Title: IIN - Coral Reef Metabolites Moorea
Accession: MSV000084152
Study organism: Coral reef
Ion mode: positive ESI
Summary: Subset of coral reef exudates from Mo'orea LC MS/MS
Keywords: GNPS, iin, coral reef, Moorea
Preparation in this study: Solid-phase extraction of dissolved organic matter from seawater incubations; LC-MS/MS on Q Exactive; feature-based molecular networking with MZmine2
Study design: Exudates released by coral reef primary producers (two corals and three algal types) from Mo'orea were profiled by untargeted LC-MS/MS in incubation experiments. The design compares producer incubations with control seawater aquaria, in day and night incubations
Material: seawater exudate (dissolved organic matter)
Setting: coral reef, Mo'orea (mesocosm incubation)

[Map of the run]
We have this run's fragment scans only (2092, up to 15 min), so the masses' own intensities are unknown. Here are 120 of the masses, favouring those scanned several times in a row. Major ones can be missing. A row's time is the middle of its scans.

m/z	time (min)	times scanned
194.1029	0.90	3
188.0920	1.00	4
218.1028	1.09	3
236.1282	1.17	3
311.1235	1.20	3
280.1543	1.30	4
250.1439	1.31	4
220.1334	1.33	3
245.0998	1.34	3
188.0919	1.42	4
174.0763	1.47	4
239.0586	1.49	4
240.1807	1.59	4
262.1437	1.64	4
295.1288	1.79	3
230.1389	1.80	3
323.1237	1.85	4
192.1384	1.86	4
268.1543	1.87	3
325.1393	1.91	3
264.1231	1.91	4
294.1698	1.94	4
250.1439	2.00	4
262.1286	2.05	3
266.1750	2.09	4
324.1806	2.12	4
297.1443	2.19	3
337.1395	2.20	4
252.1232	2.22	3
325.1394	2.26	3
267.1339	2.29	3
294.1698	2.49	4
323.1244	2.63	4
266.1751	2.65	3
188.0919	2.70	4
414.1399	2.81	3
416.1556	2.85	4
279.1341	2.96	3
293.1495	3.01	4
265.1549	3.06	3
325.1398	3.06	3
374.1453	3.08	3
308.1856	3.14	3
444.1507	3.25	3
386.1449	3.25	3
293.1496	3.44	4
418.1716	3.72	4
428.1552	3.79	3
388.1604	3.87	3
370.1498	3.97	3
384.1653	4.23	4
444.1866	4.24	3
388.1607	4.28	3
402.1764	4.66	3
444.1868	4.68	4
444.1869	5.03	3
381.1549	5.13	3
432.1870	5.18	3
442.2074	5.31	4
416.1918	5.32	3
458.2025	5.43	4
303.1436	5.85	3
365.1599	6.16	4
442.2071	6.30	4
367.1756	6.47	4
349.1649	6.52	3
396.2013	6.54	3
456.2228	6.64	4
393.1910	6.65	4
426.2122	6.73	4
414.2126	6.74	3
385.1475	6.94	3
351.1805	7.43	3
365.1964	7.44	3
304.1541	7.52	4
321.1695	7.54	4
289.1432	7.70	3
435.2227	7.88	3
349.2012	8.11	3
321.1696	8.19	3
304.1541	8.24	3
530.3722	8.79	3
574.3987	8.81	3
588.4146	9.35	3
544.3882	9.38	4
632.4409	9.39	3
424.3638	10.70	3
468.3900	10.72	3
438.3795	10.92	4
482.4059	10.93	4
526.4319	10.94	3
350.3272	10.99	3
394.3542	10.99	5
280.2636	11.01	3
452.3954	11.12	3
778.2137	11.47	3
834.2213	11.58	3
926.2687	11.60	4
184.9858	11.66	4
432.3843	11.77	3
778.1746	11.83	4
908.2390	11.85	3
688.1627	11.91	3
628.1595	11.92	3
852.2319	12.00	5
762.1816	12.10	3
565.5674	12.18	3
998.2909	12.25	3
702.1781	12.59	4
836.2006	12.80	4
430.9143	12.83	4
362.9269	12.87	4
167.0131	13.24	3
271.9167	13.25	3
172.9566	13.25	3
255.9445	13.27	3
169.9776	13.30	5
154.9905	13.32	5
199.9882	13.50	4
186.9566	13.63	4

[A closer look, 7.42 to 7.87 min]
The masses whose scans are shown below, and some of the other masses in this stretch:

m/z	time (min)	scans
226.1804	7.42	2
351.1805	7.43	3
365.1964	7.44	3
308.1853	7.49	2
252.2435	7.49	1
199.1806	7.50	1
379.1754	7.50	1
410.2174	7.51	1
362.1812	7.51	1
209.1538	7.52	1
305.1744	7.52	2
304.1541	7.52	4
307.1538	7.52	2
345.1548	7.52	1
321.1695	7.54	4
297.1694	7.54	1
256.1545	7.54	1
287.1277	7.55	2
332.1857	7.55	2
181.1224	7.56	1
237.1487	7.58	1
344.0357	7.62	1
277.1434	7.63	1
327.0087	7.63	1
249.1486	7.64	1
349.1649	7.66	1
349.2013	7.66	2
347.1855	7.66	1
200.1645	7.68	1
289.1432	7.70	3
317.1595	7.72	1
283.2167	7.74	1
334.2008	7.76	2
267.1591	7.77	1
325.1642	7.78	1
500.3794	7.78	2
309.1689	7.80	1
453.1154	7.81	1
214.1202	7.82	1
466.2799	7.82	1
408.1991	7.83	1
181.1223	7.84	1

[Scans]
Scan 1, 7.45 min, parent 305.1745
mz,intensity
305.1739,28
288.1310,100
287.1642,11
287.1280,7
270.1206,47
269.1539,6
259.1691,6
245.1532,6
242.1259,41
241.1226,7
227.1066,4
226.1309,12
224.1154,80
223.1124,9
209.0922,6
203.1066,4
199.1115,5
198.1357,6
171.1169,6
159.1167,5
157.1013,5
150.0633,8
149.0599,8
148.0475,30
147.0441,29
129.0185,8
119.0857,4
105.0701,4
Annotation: Precursor loses H2O to 287.1642. Composition C18H25O4+; not identified further. This scan alone may not settle the call. Much of the strong signal is not assigned to this ion.

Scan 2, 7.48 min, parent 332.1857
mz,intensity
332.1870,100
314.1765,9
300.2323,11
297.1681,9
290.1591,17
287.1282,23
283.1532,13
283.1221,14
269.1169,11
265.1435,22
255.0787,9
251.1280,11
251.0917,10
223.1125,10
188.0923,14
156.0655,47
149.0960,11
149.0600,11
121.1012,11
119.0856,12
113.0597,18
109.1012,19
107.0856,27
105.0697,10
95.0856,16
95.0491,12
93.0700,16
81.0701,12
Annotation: Precursor loses C2H7N to 287.1282. Composition C19H26NO4+; not identified further. This scan alone may not settle the call.

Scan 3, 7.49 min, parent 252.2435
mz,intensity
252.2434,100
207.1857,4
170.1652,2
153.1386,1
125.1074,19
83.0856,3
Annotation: Precursor loses C2H7N to 207.1857. Peaks explained: 207.1857 C13H23N2+, 170.1652 C9H20N3+, 153.1386 C9H17N2+, 125.1074 C7H13N2+, 83.0856 C6H11+. Tentatively 2,3-dicyclohexyl-1,1-dimethylguanidine, CN(C)C(=NC1CCCCC1)NC1CCCCC1 (C15H29N3, [M+H]+).
Chance of each structure for C15H29N3 [M+H]+: 0.51 2,3-dicyclohexyl-1,1-dimethylguanidine, CN(C)C(=NC1CCCCC1)NC1CCCCC1; 0.49 something else

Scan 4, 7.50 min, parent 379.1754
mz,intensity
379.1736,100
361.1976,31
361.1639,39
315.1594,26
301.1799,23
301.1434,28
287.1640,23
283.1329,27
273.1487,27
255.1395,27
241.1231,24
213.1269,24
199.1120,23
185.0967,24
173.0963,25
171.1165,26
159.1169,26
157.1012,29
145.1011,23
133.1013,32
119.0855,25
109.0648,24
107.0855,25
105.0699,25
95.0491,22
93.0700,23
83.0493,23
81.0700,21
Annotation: Precursor loses H2O to 361.1639, CH2O2 + H2O to 315.1594, C6H12O6 to 199.1120. Fragment formulas: 361.1639 C20H25O6+, 157.1012 C12H13+, 133.1013 C10H13+. Ion C20H27O7+, likely [M+H]+ of C20H26O7; structure open.

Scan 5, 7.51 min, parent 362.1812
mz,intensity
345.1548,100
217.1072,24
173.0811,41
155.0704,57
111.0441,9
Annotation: Precursor loses NH3 to 345.1548. Fragment formulas: 345.1548 C16H25O8+, 217.1072 C10H17O5+, 173.0811 C8H13O4+, 155.0704 C8H11O3+. Tentatively 1,4,11,14-tetraoxacycloicosane-5,10,15,20-tetrone, O=C1CCCCC(=O)OCCOC(=O)CCCCC(=O)OCCO1 (C16H24O8, [M+NH4]+). Class: Carboxylic acids and derivatives.
Chance of each structure for C16H24O8 [M+NH4]+: 0.54 1,4,11,14-tetraoxacycloicosane-5,10,15,20-tetrone, O=C1CCCCC(=O)OCCOC(=O)CCCCC(=O)OCCO1; 0.03 1,6,11,16-tetraoxacycloicosane-2,5,12,15-tetrone, O=C1CCC(=O)OCCCCOC(=O)CCC(=O)OCCCCO1; 0.43 something else

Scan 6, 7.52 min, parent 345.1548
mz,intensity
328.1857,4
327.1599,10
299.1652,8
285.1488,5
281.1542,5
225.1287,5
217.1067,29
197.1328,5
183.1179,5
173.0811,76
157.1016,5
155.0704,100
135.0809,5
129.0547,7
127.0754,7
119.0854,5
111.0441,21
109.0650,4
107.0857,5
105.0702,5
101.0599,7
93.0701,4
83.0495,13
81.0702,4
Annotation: Appears at about the same time as scan 5, and the two masses fit one molecule, C16H24O8, as [M+NH4]+ there and [M+H]+ here. Without that clue: Possibly a dimer of the ion at 173.0811. Ranked ion formulas (unconfirmed): C16H25O8+ 0.70. Top candidate: [M+H]+ of C16H24O8. Assuming C16H25O8+: fragments: 217.1067 C10H17O5+, 173.0811 C8H13O4+, 155.0704 C8H11O3+, 111.0441 C6H7O2+. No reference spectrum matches.

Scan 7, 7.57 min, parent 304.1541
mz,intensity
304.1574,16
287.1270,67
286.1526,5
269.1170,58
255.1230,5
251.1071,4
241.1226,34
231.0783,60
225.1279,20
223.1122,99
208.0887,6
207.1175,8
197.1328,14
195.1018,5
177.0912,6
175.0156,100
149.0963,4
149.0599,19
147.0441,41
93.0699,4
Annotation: Precursor loses NH3 to 287.1270, H2O + NH3 to 269.1170. Assigned ions: 287.1270 C17H19O4+, 223.1122 C16H15O+. Ion C17H22NO4+, likely [M+NH4]+ of C17H18O4; structure open.

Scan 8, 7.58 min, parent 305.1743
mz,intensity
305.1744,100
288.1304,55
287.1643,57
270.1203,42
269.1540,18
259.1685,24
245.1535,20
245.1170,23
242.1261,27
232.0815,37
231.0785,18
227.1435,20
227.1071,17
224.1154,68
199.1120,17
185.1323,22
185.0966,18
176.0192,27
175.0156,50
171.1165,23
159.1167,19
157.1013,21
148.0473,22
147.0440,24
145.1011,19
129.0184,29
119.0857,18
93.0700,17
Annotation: Precursor loses H2O to 287.1643, CH2O2 to 259.1685, C2H4O2 to 245.1535, C6H10O4 to 159.1167. Assigned ions: 287.1643 C18H23O3+, 147.0440 C9H7O2+, 129.0184 C5H5O4+. Composition C18H25O4+; not identified further.

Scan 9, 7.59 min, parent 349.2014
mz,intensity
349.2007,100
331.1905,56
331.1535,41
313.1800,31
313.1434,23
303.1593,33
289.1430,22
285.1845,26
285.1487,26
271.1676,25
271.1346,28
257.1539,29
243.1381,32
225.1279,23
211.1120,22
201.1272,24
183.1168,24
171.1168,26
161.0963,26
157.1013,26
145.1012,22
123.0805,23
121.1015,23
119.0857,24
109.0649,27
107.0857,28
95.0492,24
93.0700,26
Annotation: Precursor loses H2O to 331.1905, 2 H2O to 313.1800, C2H6O to 303.1593, CH2O2 + H2O to 285.1845. Fragment formulas: 331.1905 C20H27O4+, 303.1593 C18H23O4+. Ion C20H29O5+, likely [M+H]+ of C20H28O5; structure open.

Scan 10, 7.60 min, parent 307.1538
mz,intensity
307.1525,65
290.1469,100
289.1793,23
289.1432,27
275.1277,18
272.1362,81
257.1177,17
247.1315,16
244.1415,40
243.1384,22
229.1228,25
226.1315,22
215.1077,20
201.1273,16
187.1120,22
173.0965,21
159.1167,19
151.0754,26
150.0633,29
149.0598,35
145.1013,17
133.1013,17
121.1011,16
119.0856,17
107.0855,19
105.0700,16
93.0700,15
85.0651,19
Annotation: Precursor loses H2O to 289.1432, CH4O to 275.1277, CH2O2 + H2O to 243.1384, C6H10O5 to 145.1013. Peaks explained: 289.1432 C17H21O4+, 151.0754 C9H11O2+, 149.0598 C9H9O2+. Composition C17H23O5+; not identified further.

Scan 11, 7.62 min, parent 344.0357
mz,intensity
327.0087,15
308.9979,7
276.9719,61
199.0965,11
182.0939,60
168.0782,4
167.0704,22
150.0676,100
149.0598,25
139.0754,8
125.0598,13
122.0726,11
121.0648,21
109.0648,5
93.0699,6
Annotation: Precursor loses NH3 to 327.0087. Small ions: 125.0598 C7H9O2+, 121.0648 C8H9O+, 109.0648 C7H9O+, 93.0699 C7H9+. Ranked ion formulas (unconfirmed): C14H15ClNO5S+ 0.38. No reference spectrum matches.

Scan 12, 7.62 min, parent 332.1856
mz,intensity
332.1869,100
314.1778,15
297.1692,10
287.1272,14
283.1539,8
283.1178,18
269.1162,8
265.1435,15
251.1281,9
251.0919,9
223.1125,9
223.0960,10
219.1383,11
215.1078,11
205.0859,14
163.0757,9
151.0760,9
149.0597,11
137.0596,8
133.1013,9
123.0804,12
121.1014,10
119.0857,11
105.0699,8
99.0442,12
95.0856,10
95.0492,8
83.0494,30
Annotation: Precursor loses C2H7N to 287.1272. Ion formula probably C19H26NO4+. This scan alone may not settle the call.

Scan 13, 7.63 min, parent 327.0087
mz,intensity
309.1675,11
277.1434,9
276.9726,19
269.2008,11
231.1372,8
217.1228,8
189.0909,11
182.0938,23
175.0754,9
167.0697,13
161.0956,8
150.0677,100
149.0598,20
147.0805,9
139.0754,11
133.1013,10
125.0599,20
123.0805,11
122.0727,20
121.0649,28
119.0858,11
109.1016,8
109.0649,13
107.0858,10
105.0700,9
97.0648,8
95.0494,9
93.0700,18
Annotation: Small ions: 125.0599 C7H9O2+, 123.0805 C8H11O+, 121.0649 C8H9O+, 109.0649 C7H9O+, 93.0700 C7H9+. Ranked ion formulas (unconfirmed): C11H12BrN4O3+ 0.09. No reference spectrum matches.

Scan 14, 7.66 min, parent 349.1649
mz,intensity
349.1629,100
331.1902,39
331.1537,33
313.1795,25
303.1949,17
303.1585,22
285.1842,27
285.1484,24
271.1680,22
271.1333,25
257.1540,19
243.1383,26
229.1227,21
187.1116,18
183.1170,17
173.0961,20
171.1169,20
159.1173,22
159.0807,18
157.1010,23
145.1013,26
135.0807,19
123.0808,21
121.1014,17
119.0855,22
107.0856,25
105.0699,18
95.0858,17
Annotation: Precursor loses H2O to 331.1537, CH2O2 to 303.1585, CH2O2 + H2O to 285.1484, C6H10O5 to 187.1116. Assigned ions: 331.1537 C19H23O5+, 271.1333 C17H19O3+, 243.1383 C16H19O2+, 145.1013 C11H13+. Ion C19H25O6+, likely [M+H]+ of C19H24O6; structure open.

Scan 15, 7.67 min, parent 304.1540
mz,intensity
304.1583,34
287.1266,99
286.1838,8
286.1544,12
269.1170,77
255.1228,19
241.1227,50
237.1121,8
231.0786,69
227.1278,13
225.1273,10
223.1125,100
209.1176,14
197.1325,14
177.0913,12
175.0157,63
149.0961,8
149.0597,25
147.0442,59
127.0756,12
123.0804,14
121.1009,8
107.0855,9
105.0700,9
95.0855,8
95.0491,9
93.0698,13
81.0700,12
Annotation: Precursor loses NH3 to 287.1266, H2O + NH3 to 269.1170. Assigned product ions: 269.1170 C17H17O3+, 241.1227 C16H17O2+, 223.1125 C16H15O+, 197.1325 C15H17+, 149.0597 C9H9O2+, 147.0442 C9H7O2+. Ion C17H22NO4+, likely [M+NH4]+ of C17H18O4; structure open.

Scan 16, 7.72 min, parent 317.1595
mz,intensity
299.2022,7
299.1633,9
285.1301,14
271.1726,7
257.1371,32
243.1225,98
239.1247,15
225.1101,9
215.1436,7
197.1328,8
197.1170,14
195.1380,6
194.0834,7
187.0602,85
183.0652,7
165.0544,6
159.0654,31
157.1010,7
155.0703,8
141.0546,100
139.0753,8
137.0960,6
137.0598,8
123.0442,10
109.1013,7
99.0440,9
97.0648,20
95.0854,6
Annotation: Fragment formulas: 243.1225 C12H19O5+, 197.1170 C11H17O3+, 187.0602 C8H11O5+, 159.0654 C7H11O4+, 141.0546 C7H9O3+, 97.0648 C6H9O+. Ion C15H25O7+, likely [M+H]+ of C15H24O7; structure open.

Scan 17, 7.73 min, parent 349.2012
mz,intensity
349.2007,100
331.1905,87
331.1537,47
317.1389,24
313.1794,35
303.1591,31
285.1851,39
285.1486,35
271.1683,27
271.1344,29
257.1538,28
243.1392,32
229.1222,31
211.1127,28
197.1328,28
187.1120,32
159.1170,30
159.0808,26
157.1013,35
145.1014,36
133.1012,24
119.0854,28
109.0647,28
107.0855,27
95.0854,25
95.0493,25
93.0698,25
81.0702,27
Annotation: Precursor loses H2O to 331.1905, 2 H2O to 313.1794, C2H6O to 303.1591, CH2O2 + H2O to 285.1851. Assigned product ions: 331.1905 C20H27O4+, 285.1851 C19H25O2+. Ion C20H29O5+, likely [M+H]+ of C20H28O5; structure open.

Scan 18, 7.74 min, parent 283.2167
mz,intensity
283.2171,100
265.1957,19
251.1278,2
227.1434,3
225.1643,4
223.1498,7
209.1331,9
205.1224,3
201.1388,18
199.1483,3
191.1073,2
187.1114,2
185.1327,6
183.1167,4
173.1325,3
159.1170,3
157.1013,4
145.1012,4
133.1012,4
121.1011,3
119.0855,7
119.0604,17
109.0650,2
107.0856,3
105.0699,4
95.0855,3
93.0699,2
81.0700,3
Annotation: Ion C19H27N2+, likely [M+H]+ of C19H26N2; structure open. This scan alone may not settle the call.

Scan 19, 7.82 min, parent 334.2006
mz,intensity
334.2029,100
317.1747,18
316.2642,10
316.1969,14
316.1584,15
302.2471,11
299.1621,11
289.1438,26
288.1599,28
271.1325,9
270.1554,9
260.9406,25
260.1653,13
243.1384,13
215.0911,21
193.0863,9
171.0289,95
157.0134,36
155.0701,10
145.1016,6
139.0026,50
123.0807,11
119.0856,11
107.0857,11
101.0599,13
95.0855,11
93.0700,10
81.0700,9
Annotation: Precursor loses NH3 to 317.1747, C2H7N to 289.1438. Ion formula probably C19H28NO4+. This scan alone may not settle the call.

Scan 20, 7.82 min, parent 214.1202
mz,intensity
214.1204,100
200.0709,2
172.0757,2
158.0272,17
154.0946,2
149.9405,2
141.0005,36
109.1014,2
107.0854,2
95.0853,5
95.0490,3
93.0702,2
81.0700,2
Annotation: Small ions: 109.1014 C8H13+, 107.0854 C8H11+, 95.0853 C7H11+, 95.0490 C6H7O+, 81.0700 C6H9+. No formula scored well. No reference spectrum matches.

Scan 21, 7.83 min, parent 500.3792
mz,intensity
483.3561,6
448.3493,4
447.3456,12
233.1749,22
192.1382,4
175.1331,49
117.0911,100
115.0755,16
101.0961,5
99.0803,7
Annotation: Fragment formulas: 233.1749 C12H25O4+, 175.1331 C9H19O3+, 117.0911 C6H13O2+, 115.0755 C6H11O2+. [M+NH4]+ of C24H50O9, probably PPG (8), CC(O)COC(C)COC(C)COC(C)COC(C)COC(C)COC(C)COC(C)CO. Class: Organooxygen compounds.
Chance of each structure for C24H50O9 [M+NH4]+: 0.75 PPG (8), CC(O)COC(C)COC(C)COC(C)COC(C)COC(C)COC(C)COC(C)CO; 0.05 OCCCOCCCOCCCOCCCOCCCOCCCOCCCOCCCO; 0.04 CC(O)COC(C)COC(C)COC(C)COCC(C)OCC(C)OCC(C)OCC(C)O; 0.16 something else

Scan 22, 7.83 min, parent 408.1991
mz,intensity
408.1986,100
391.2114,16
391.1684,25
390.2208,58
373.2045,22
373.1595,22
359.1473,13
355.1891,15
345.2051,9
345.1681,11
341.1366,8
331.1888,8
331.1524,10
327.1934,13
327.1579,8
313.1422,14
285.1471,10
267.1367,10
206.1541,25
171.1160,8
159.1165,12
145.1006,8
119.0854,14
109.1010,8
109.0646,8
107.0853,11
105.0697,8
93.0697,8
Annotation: Ion C19H31NNaO7+, likely [M+Na]+ of C19H31NO7; structure open. Another ion of the same compound would help confirm this.

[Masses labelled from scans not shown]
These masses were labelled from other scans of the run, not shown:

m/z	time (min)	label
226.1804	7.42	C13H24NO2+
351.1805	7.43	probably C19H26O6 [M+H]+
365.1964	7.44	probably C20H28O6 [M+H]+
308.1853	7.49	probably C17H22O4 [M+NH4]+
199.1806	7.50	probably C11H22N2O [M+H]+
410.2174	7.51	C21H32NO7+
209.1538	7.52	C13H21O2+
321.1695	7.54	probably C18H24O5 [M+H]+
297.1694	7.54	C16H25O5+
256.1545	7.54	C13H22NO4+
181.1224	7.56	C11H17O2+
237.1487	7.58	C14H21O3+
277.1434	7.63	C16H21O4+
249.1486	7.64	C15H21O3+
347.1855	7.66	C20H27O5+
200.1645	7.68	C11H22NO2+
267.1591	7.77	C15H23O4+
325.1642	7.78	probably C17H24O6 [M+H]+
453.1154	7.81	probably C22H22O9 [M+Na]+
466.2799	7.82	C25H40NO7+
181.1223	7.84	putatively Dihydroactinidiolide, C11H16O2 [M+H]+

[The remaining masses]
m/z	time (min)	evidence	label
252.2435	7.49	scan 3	tentatively 2,3-dicyclohexyl-1,1-dimethylguanidine, C15H29N3 [M+H]+, usually a lab contaminant
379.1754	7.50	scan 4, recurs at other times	probably C20H26O7 [M+H]+ (perhaps background, or a peak's tail)
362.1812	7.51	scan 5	tentatively 1,4,11,14-tetraoxacycloicosane-5,10,15,20-tetrone, C16H24O8 [M+NH4]+, usually a lab contaminant
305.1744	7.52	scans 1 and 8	probably C18H25O4+ (the spectrum may be mixed)
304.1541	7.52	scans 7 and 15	probably C17H18O4 [M+NH4]+
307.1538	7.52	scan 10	C17H23O5+
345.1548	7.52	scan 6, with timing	probably [M+H]+ of the molecule that gives 362.1812 (C16H24O8), usually a lab contaminant
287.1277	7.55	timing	probably [M+H]+ of the molecule that gives 304.1541 (C17H18O4)
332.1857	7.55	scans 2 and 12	probably C19H26NO4+
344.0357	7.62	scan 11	no label
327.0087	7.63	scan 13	no label
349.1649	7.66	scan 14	probably C19H24O6 [M+H]+
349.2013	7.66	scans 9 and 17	probably C20H28O5 [M+H]+
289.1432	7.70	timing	probably [M+H-2H2O]+ of the molecule that gives 325.1642 (C17H24O6)
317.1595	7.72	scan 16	probably C15H24O7 [M+H]+
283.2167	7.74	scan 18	probably C19H26N2 [M+H]+
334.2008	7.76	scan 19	tentatively C19H28NO4+
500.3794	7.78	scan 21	likely PPG (8), C24H50O9 [M+NH4]+, usually a lab contaminant
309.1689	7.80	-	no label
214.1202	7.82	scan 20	no label
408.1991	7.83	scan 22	probably C19H31NO7 [M+Na]+

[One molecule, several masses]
- At 7.51 min, 2 masses probably come from one molecule, tentatively 1,4,11,14-tetraoxacycloicosane-5,10,15,20-tetrone (C16H24O8), usually a lab contaminant: 362.1812 [M+NH4]+ and 345.1548 [M+H]+.
- At 7.52 min, 2 masses probably come from one molecule, C17H18O4: 304.1541 [M+NH4]+ and 287.1277 [M+H]+.
- At 7.78 min, 2 masses probably come from one molecule, C17H24O6: 325.1642 [M+H]+ and 289.1432 [M+H-2H2O]+.